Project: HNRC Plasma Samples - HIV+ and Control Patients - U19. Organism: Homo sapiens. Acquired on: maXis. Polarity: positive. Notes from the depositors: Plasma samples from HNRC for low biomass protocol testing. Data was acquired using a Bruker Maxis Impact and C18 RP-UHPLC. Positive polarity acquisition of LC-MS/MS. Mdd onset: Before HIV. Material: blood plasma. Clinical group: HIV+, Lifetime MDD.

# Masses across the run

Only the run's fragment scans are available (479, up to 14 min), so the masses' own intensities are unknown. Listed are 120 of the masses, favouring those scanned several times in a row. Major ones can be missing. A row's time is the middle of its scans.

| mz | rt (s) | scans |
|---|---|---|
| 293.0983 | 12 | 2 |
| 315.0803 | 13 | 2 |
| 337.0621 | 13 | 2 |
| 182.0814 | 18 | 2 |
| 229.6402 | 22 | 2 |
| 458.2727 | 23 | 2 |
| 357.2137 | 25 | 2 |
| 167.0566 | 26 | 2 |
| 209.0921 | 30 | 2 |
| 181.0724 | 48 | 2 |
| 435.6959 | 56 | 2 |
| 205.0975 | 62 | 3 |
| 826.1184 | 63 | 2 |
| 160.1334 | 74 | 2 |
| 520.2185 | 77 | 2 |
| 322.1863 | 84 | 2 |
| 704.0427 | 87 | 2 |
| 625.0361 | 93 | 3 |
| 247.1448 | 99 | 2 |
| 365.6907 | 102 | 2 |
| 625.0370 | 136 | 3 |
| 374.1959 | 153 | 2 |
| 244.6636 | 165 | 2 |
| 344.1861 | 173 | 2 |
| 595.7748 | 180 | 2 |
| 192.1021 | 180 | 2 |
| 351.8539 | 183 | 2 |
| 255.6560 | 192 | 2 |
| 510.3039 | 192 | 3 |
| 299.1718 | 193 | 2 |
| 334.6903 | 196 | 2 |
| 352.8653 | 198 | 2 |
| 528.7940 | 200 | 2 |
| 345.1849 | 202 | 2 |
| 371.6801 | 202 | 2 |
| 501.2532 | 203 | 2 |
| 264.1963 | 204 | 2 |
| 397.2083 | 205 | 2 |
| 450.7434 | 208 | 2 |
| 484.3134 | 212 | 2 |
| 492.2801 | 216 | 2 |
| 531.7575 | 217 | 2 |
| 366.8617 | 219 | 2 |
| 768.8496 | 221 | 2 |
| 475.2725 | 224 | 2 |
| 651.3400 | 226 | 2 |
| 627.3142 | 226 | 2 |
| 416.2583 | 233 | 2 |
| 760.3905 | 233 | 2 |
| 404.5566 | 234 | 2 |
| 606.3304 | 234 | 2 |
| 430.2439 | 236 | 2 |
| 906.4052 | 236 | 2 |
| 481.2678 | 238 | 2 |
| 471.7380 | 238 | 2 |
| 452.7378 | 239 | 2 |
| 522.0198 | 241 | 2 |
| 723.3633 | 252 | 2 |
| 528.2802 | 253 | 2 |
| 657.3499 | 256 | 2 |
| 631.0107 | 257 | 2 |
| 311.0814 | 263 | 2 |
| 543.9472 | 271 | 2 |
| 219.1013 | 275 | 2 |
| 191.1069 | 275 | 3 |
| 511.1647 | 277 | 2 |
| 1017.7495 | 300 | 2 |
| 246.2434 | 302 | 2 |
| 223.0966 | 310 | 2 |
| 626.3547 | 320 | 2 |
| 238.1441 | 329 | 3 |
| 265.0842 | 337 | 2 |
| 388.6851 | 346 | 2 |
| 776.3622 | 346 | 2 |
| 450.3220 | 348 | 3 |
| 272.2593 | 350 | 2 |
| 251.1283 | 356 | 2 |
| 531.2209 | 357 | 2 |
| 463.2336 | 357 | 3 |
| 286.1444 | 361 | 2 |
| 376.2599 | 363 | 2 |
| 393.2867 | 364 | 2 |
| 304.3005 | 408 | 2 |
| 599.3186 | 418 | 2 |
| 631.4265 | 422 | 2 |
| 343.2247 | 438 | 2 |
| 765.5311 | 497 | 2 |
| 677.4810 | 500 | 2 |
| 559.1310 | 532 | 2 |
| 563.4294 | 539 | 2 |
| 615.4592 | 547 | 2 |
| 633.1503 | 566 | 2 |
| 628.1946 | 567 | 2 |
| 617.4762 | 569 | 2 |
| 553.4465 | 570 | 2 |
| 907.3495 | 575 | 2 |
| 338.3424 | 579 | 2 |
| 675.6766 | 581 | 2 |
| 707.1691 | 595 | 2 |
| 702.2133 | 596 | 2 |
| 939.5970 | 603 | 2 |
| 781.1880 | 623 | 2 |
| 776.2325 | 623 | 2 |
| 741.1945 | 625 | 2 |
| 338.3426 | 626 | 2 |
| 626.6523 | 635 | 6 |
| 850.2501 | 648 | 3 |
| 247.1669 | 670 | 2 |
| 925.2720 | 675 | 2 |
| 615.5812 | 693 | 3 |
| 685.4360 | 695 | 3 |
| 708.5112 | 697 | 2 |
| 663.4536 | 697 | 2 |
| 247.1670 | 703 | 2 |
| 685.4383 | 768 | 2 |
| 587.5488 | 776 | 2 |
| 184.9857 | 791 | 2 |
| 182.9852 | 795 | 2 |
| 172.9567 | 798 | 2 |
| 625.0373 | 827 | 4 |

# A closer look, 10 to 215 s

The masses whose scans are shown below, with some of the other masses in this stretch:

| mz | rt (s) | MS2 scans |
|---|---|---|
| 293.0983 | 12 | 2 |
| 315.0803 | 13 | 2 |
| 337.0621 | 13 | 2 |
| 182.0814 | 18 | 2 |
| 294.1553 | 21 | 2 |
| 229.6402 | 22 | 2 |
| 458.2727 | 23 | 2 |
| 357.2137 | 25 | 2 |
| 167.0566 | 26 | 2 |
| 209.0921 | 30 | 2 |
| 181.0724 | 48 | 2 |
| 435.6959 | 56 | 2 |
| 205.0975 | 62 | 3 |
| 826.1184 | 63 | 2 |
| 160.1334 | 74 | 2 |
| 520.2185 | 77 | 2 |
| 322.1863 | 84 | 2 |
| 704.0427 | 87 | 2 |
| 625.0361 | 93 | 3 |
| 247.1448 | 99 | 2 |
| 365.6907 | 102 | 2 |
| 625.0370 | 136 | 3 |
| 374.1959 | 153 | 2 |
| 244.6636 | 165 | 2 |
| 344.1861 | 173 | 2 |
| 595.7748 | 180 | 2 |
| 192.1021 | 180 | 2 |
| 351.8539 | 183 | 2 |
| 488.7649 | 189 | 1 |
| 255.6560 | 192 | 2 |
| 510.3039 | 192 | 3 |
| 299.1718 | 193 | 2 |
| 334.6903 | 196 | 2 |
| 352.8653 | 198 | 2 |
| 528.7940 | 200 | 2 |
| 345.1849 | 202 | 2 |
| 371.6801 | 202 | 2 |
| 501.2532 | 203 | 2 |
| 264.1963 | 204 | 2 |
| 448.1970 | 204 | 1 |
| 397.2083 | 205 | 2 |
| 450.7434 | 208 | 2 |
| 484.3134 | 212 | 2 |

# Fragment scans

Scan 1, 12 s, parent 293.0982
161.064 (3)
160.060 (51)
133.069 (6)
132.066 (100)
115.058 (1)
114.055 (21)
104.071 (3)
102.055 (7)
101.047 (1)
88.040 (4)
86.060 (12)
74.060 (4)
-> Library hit: EDTA; C10H16N2O8; [M+H]+; O=C(O)CN(CCN(CC(=O)O)CC(=O)O)CC(=O)O.
Peak formulas, by exact mass: 160.060: C6H10NO4+ (piece *CCN(CC(=O)O)CC(=O)O); 132.066: C5H10NO3+; 114.055: C5H8NO2+; 104.071: C4H10NO2+; 102.055: C4H8NO2+; 88.040: C3H6NO2+; 86.060: C4H8NO+; 74.060: C3H8NO+

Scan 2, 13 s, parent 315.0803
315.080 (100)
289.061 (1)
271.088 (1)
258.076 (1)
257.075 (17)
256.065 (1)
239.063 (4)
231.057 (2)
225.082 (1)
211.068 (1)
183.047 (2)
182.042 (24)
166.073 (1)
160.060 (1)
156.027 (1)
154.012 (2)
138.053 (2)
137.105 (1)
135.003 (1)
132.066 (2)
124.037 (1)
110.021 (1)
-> Appears at about the same time as scan 1, and together they fit one molecule, C10H16N2O8, as [M+H]+ there and [M+Na]+ here. Level 2: EDTA | C10H16N2O8 | [M+Na]+ | O=C(O)CN(CCN(CC(=O)O)CC(=O)O)CC(=O)O.
Peak formulas, by exact mass: 315.080: C10H16N2NaO8+ (precursor); 257.075: C8H14N2NaO6+ (loss of C2H2O2); 239.063: C8H12N2NaO5+ (loss of C2H4O3); 182.042: C6H9NNaO4+; 156.027: C4H7NNaO4+; 154.012: C4H5NNaO4+; 138.053: C5H9NNaO2+

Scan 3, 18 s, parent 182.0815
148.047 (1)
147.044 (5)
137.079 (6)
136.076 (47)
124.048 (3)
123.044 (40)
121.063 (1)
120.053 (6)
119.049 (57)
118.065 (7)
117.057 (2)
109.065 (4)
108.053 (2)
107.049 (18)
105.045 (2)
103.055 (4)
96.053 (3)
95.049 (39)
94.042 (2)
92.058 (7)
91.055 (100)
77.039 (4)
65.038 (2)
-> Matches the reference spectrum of Tyrosine. Formula C9H11NO3, ion [M+H]+, structure NC(Cc1ccc(O)cc1)C(=O)O.
Peak formulas, by exact mass: 136.076: C8H10NO+ tyrosine immonium; 123.044: C7H7O2+ (loss of C2H5NO); 119.049: C8H7O+ (loss of CH5NO2); 107.049: C7H7O+ hydroxybenzyl; 95.049: C6H7O+ (piece *c1ccc(O)cc1); 91.055: C7H7+ benzyl/tropylium; 77.039: C6H5+ phenyl

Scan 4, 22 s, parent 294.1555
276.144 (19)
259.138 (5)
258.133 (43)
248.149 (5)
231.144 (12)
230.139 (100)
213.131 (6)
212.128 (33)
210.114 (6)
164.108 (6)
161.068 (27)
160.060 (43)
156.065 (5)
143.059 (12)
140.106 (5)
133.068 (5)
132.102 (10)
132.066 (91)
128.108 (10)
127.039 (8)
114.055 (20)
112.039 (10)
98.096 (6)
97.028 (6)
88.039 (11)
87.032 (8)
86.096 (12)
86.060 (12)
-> Ion C12H24NO7+, likely [M+H]+ of C12H23NO7; structure open.
Peak formulas, by exact mass: 276.144: C12H22NO6+ (loss of H2O); 258.133: C12H20NO5+ (loss of 2 H2O); 248.149: C11H22NO5+ (loss of CH2O2); 230.139: C11H20NO4+ (loss of CH2O2 + H2O); 212.128: C11H18NO3+; 164.108: C10H14NO+; 160.060: C6H10NO4+; 156.065: C7H10NO3+; 132.102: C6H14NO2+; 132.066: C5H10NO3+; 128.108: C7H14NO+; 127.039: C6H7O3+; 114.055: C5H8NO2+; 112.039: C5H6NO2+; 98.096: C6H12N+; 97.028: C5H5O2+; 88.039: C3H6NO2+; 86.096: C5H12N+; 86.060: C4H8NO+

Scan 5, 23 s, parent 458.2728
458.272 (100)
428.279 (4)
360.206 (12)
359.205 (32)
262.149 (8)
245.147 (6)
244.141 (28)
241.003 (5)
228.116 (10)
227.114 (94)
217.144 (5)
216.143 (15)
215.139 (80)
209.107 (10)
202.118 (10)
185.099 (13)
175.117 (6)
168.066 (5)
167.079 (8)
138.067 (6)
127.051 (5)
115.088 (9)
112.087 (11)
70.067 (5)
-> Ion C19H36N7O6+, likely [M+H]+ of C19H35N7O6; structure open.
Peak formulas, by exact mass: 458.272: C19H36N7O6+ (precursor); 244.141: C9H18N5O3+; 227.114: C9H15N4O3+; 215.139: C10H19N2O3+; 209.107: C14H13N2+; 168.066: C8H10NO3+; 138.067: C6H8N3O+; 112.087: C5H10N3+
Ranked candidates for C19H35N7O6 [M+H]+: 20% CC(C)C(NC(=O)C1CCCN1C(=O)C(CCCNC(=N)N)NC(=O)C(N)CO)C(=O)O (in silico); 80% something else

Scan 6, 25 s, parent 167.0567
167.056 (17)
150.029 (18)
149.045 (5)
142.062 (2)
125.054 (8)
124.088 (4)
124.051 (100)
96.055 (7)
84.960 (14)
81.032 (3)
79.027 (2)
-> Ion C6H7N4O2+, likely [M+H]+ of C6H6N4O2; structure open.
Peak formulas, by exact mass: 167.056: C6H7N4O2+ (precursor); 150.029: C6H4N3O2+ (loss of NH3); 149.045: C6H5N4O+ (loss of H2O); 124.051: C5H6N3O+ (loss of HNCO); 96.055: C4H6N3+ (loss of C2HNO2)
Ranked candidates for C6H6N4O2 [M+H]+: 12% 7-methylxanthine, Cn1cnc2nc(O)nc(O)c21; 5% Cn1c(O)nc(O)c2ncnc1-2 (in silico); 83% something else

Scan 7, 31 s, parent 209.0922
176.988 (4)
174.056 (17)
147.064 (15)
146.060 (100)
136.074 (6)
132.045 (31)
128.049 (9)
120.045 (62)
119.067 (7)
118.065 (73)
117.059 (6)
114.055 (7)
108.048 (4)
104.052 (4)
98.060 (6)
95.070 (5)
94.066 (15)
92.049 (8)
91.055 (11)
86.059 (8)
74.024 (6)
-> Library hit: Kynurenine; C10H12N2O3; [M+H]+; Nc1ccccc1C(=O)CC(N)C(=O)O.
Peak formulas, by exact mass: 174.056: C10H8NO2+ (loss of H2O + NH3); 146.060: C9H8NO+ (loss of CH5NO2); 132.045: C8H6NO+ (loss of C2H7NO2); 128.049: C9H6N+; 120.045: C7H6NO+ (piece *C(=O)c1ccccc1N); 118.065: C8H8N+ (loss of C2H5NO3); 94.066: C6H8N+ (piece *c1ccccc1N); 92.049: C6H6N+ (piece *c1ccccc1N); 91.055: C7H7+

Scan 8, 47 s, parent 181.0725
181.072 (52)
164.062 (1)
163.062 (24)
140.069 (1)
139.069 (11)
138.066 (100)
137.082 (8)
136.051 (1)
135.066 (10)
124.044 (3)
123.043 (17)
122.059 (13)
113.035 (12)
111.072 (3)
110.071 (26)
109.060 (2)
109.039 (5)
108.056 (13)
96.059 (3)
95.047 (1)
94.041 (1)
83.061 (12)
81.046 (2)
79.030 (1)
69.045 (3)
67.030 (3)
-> Putatively Theobromine (C7H8N4O2, [M+H]+): Cn1cnc2c1c(=O)[nH]c(=O)n2C.
Peak formulas, by exact mass: 181.072: C7H9N4O2+ (precursor); 163.062: C7H7N4O+ (loss of H2O); 138.066: C6H8N3O+ (loss of HNCO); 137.082: C6H9N4+ (loss of CO2); 135.066: C6H7N4+ (loss of CH2O2); 123.043: C5H5N3O+•; 113.035: C4H5N2O2+ (loss of C3H4N2); 110.071: C5H8N3+ (loss of C2HNO2); 109.039: C5H5N2O+ (loss of C2H4N2O); 108.056: C5H6N3+ (loss of C2H3NO2); 83.061: C4H7N2+ (loss of C3H2N2O2); 69.045: C3H5N2+

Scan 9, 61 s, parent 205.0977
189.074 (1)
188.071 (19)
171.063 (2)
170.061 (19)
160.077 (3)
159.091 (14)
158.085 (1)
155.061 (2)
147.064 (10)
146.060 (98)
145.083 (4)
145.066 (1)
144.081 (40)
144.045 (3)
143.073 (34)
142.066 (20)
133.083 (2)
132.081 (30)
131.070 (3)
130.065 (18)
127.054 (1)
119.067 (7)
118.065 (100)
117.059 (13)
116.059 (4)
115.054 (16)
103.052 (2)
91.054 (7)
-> Putatively Tryptophan (C11H12N2O2, [M+H]+): NC(Cc1c[nH]c2ccccc12)C(=O)O.
Peak formulas, by exact mass: 188.071: C11H10NO2+ (loss of NH3); 170.061: C11H8NO+ (loss of H2O + NH3); 146.060: C9H8NO+ (loss of C2H5NO); 144.081: C10H10N+ (loss of CH3NO2); 143.073: C10H9N+•; 142.066: C10H8N+ (loss of CH5NO2); 132.081: C9H10N+ (piece *Cc1c[nH]c2ccccc12); 130.065: C9H8N+ indolylmethyl (quinolinium); 127.054: C10H7+ (loss of CH6N2O2); 118.065: C8H8N+ (piece *c1c[nH]c2ccccc12); 115.054: C9H7+ (loss of C2H6N2O2); 91.054: C7H7+

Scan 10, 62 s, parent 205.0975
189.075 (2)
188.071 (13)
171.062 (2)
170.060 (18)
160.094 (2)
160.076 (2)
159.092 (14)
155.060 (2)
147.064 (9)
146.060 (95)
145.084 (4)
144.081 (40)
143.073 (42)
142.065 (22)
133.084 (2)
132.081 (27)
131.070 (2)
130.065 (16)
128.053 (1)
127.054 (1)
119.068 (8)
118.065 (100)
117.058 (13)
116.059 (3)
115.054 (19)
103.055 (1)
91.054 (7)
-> [M+H]+, C11H12N2O2, NC(Cc1c[nH]c2ccccc12)C(=O)O, Tryptophan [level 2].
Peak formulas, by exact mass: 188.071: C11H10NO2+ (loss of NH3); 170.060: C11H8NO+ (loss of H2O + NH3); 159.092: C10H11N2+ tryptophan immonium; 146.060: C9H8NO+ (loss of C2H5NO); 144.081: C10H10N+ (loss of CH3NO2); 143.073: C10H9N+•; 142.065: C10H8N+ (loss of CH5NO2); 132.081: C9H10N+ (piece *Cc1c[nH]c2ccccc12); 130.065: C9H8N+ indolylmethyl (quinolinium); 127.054: C10H7+ (loss of CH6N2O2); 118.065: C8H8N+ (piece *c1c[nH]c2ccccc12); 117.058: C8H7N+•; 115.054: C9H7+ (loss of C2H6N2O2); 91.054: C7H7+

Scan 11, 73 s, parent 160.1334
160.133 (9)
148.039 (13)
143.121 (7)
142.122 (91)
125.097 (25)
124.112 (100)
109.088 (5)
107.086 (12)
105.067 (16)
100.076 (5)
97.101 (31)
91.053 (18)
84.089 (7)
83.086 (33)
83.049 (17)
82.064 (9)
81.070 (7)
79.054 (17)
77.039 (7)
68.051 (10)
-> Ion formula C8H18NO2+; adduct and structure open.
Peak formulas, by exact mass: 160.133: C8H18NO2+ (precursor); 142.122: C8H16NO+ (loss of H2O); 125.097: C8H13O+ (loss of H2O + NH3); 124.112: C8H14N+ (loss of 2 H2O); 107.086: C8H11+ (loss of 2 H2O + NH3); 100.076: C5H10NO+ (loss of C3H8O); 97.101: C7H13+ (loss of CH5NO2); 83.086: C6H11+ (loss of C2H7NO2); 83.049: C5H7O+; 82.064: C5H8N+; 81.070: C6H9+; 79.054: C6H7+; 77.039: C6H5+

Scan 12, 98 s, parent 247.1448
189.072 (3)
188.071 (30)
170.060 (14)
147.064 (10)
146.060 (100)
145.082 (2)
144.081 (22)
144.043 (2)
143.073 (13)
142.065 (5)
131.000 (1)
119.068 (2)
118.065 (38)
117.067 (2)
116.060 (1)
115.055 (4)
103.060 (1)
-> Ion formula C14H19N2O2+; adduct and structure open. Likely class: Carboxylic acids and derivatives.
Peak formulas, by exact mass: 188.071: C11H10NO2+ (loss of C3H9N); 170.060: C11H8NO+; 146.060: C9H8NO+; 144.081: C10H10N+; 143.073: C10H9N+•; 142.065: C10H8N+; 118.065: C8H8N+

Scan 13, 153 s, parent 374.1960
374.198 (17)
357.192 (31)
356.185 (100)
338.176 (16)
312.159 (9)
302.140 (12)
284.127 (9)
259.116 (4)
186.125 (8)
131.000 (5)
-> Ion formula probably C21H28NO5+.
Peak formulas, by exact mass: 374.198: C21H28NO5+ (precursor); 357.192: C21H27NO4+•; 356.185: C21H26NO4+ (loss of H2O); 338.176: C21H24NO3+ (loss of 2 H2O); 312.159: C19H22NO3+ (loss of C2H6O2); 302.140: C17H20NO4+ (loss of C4H8O); 284.127: C17H18NO3+ (loss of C4H10O2)

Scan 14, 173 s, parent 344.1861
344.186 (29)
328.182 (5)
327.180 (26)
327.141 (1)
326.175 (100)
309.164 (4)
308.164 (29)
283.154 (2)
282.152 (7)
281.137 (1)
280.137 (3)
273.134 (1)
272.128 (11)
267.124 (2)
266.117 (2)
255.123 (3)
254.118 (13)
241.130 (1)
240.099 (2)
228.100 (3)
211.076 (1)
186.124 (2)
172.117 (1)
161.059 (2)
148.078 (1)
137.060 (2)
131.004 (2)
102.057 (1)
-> Ion formula C20H26NO4+; adduct and structure open.
Peak formulas, by exact mass: 344.186: C20H26NO4+ (precursor); 326.175: C20H24NO3+ (loss of H2O); 308.164: C20H22NO2+ (loss of 2 H2O); 272.128: C16H18NO3+ (loss of C4H8O); 254.118: C16H16NO2+ (loss of C4H10O2)

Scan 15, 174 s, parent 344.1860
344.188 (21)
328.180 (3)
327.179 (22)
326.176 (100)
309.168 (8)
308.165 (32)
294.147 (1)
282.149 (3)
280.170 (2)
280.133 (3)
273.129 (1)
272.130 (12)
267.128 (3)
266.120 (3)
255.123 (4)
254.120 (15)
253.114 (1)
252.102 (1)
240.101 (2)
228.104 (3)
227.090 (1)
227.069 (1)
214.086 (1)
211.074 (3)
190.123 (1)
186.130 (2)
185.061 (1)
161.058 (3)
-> Neutral losses: H2O to 326.176, 2 H2O to 308.165. No formula scored well. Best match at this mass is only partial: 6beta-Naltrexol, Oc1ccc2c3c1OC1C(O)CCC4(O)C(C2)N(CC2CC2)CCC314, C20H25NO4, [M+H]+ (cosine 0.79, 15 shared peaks).

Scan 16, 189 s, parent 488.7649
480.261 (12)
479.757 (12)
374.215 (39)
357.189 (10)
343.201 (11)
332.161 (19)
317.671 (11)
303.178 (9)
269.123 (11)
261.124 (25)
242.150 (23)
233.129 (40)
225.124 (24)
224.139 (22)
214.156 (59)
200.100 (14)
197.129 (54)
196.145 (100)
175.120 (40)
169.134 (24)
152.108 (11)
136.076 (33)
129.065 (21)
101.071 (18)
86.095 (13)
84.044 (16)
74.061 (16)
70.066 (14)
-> Low-mass fragments fit 169.134 C9H17N2O+, 136.076 C8H10NO+, 101.071 C4H9N2O+, 84.044 C4H6NO+. Possible markers: 136.076 (tyrosine immonium), 84.044 (glutamate or glutamine fragment). No formula scored well. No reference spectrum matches.

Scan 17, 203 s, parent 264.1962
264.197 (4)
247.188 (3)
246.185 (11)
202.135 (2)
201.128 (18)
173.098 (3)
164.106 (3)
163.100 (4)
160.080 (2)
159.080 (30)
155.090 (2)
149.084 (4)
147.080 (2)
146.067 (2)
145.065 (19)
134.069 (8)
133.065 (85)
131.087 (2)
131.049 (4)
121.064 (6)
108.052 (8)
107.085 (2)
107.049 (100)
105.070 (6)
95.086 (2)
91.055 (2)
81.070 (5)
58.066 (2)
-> Likely Desvenlafaxine, CN(C)CC(c1ccc(O)cc1)C1(O)CCCCC1 (C16H25NO2, [M+H]+).
Peak formulas, by exact mass: 264.197: C16H26NO2+ (precursor); 246.185: C16H24NO+ (loss of H2O); 201.128: C14H17O+; 145.065: C10H9O+; 133.065: C9H9O+; 131.049: C9H7O+; 121.064: C8H9O+; 107.049: C7H7O+; 105.070: C8H9+; 81.070: C6H9+
Ranked candidates for C16H25NO2 [M+H]+: 86% Desvenlafaxine, CN(C)CC(c1ccc(O)cc1)C1(O)CCCCC1; 14% something else

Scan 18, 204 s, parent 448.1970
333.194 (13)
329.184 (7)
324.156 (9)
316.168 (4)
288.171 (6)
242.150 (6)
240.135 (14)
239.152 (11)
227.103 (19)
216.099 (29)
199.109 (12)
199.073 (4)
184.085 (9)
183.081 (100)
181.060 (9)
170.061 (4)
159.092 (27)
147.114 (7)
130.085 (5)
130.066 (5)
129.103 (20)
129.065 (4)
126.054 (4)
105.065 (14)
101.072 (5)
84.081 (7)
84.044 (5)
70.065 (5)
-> Low-mass fragments fit 159.092 C10H11N2+, 129.103 C6H13N2O+, 101.072 C4H9N2O+, 84.081 C5H10N+. Possible markers: 159.092 (tryptophan immonium). No formula scored well. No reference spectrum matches.

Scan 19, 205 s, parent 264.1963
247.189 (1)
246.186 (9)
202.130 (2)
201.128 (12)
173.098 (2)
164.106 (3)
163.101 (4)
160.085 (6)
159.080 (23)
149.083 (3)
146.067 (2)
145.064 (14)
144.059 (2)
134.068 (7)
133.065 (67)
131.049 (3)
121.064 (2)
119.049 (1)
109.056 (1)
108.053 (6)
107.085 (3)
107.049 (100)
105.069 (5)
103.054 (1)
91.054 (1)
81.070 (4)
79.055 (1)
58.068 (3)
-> Ion formula C16H26NO2+; adduct and structure open.
Peak formulas, by exact mass: 201.128: C14H17O+; 145.064: C10H9O+; 133.065: C9H9O+; 107.049: C7H7O+; 81.070: C6H9+

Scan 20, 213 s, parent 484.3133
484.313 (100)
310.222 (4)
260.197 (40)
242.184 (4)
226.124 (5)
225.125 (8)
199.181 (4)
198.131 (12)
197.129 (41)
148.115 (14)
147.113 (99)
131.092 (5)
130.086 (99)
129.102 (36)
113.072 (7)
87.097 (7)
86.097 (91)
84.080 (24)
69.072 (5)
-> Ion C23H42N5O6+, likely [M+H]+ of C23H41N5O6; structure open. Likely class: Polypeptides.
Peak formulas, by exact mass: 484.313: C23H42N5O6+ (precursor); 260.197: C12H26N3O3+; 226.124: C15H16NO+; 197.129: C10H17N2O2+; 147.113: C6H15N2O2+; 130.086: C6H12NO2+; 129.102: C6H13N2O+; 113.072: C5H9N2O+; 86.097: C5H12N+; 84.080: C5H10N+
Ranked candidates for C23H41N5O6 [M+H]+: 5% CCC(C)C(NC(=O)C1CCC(=O)N1)C(=O)NC(CC(C)C)C(=O)NC(CCCCN)C(=O)O (in silico); 5% CC(C)CC(NC(=O)C(CC(C)C)NC(=O)C1CCC(=O)N1)C(=O)NC(CCCCN)C(=O)O (in silico); 90% something else

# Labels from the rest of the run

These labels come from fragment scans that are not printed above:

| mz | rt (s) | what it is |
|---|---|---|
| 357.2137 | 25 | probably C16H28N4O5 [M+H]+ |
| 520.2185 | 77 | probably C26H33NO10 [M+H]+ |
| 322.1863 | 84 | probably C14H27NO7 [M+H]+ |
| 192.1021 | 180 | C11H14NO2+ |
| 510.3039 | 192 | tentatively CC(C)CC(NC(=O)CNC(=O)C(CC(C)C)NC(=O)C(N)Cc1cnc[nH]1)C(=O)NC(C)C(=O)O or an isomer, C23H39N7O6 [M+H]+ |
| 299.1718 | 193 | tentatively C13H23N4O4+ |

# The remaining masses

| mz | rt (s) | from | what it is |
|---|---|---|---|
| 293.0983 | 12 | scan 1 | putatively EDTA, C10H16N2O8 [M+H]+, usually a lab contaminant |
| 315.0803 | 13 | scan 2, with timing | probably [M+Na]+ of the molecule that gives 293.0983 (putatively EDTA), usually a lab contaminant |
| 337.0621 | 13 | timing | probably [M+2Na-H]+ of the molecule that gives 293.0983 (putatively EDTA), usually a lab contaminant |
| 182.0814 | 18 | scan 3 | putatively Tyrosine, C9H11NO3 [M+H]+ |
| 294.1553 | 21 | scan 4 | probably C12H23NO7 [M+H]+ |
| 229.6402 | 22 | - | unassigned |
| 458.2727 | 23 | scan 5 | probably C19H35N7O6 [M+H]+ |
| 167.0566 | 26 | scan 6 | probably C6H6N4O2 [M+H]+ |
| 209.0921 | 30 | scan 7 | putatively Kynurenine, C10H12N2O3 [M+H]+ |
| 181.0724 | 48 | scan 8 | putatively Theobromine, C7H8N4O2 [M+H]+ |
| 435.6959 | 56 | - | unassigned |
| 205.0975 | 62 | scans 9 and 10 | putatively Tryptophan, C11H12N2O2 [M+H]+ |
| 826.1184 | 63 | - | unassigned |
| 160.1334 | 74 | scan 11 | C8H18NO2+ |
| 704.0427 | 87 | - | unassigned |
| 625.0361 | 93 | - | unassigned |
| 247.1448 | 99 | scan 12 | C14H19N2O2+ |
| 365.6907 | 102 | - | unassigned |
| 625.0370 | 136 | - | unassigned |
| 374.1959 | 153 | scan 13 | tentatively C21H28NO5+ |
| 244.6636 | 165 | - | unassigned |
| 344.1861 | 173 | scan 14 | C20H26NO4+ |
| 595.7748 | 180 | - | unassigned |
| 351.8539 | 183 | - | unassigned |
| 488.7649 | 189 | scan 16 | unassigned |
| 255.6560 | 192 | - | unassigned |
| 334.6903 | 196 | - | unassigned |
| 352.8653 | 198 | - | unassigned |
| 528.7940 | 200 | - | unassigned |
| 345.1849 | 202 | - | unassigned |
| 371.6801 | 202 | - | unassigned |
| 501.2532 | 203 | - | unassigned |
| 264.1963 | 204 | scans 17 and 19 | likely Desvenlafaxine, C16H25NO2 [M+H]+ |
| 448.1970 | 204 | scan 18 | unassigned |
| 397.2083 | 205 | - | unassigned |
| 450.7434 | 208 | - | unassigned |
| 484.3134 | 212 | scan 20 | probably C23H41N5O6 [M+H]+ |

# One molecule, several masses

- At 12 s, 3 masses probably come from one molecule, putatively EDTA (C10H16N2O8), usually a lab contaminant: 293.0983 [M+H]+, 315.0803 [M+Na]+ and 337.0621 [M+2Na-H]+.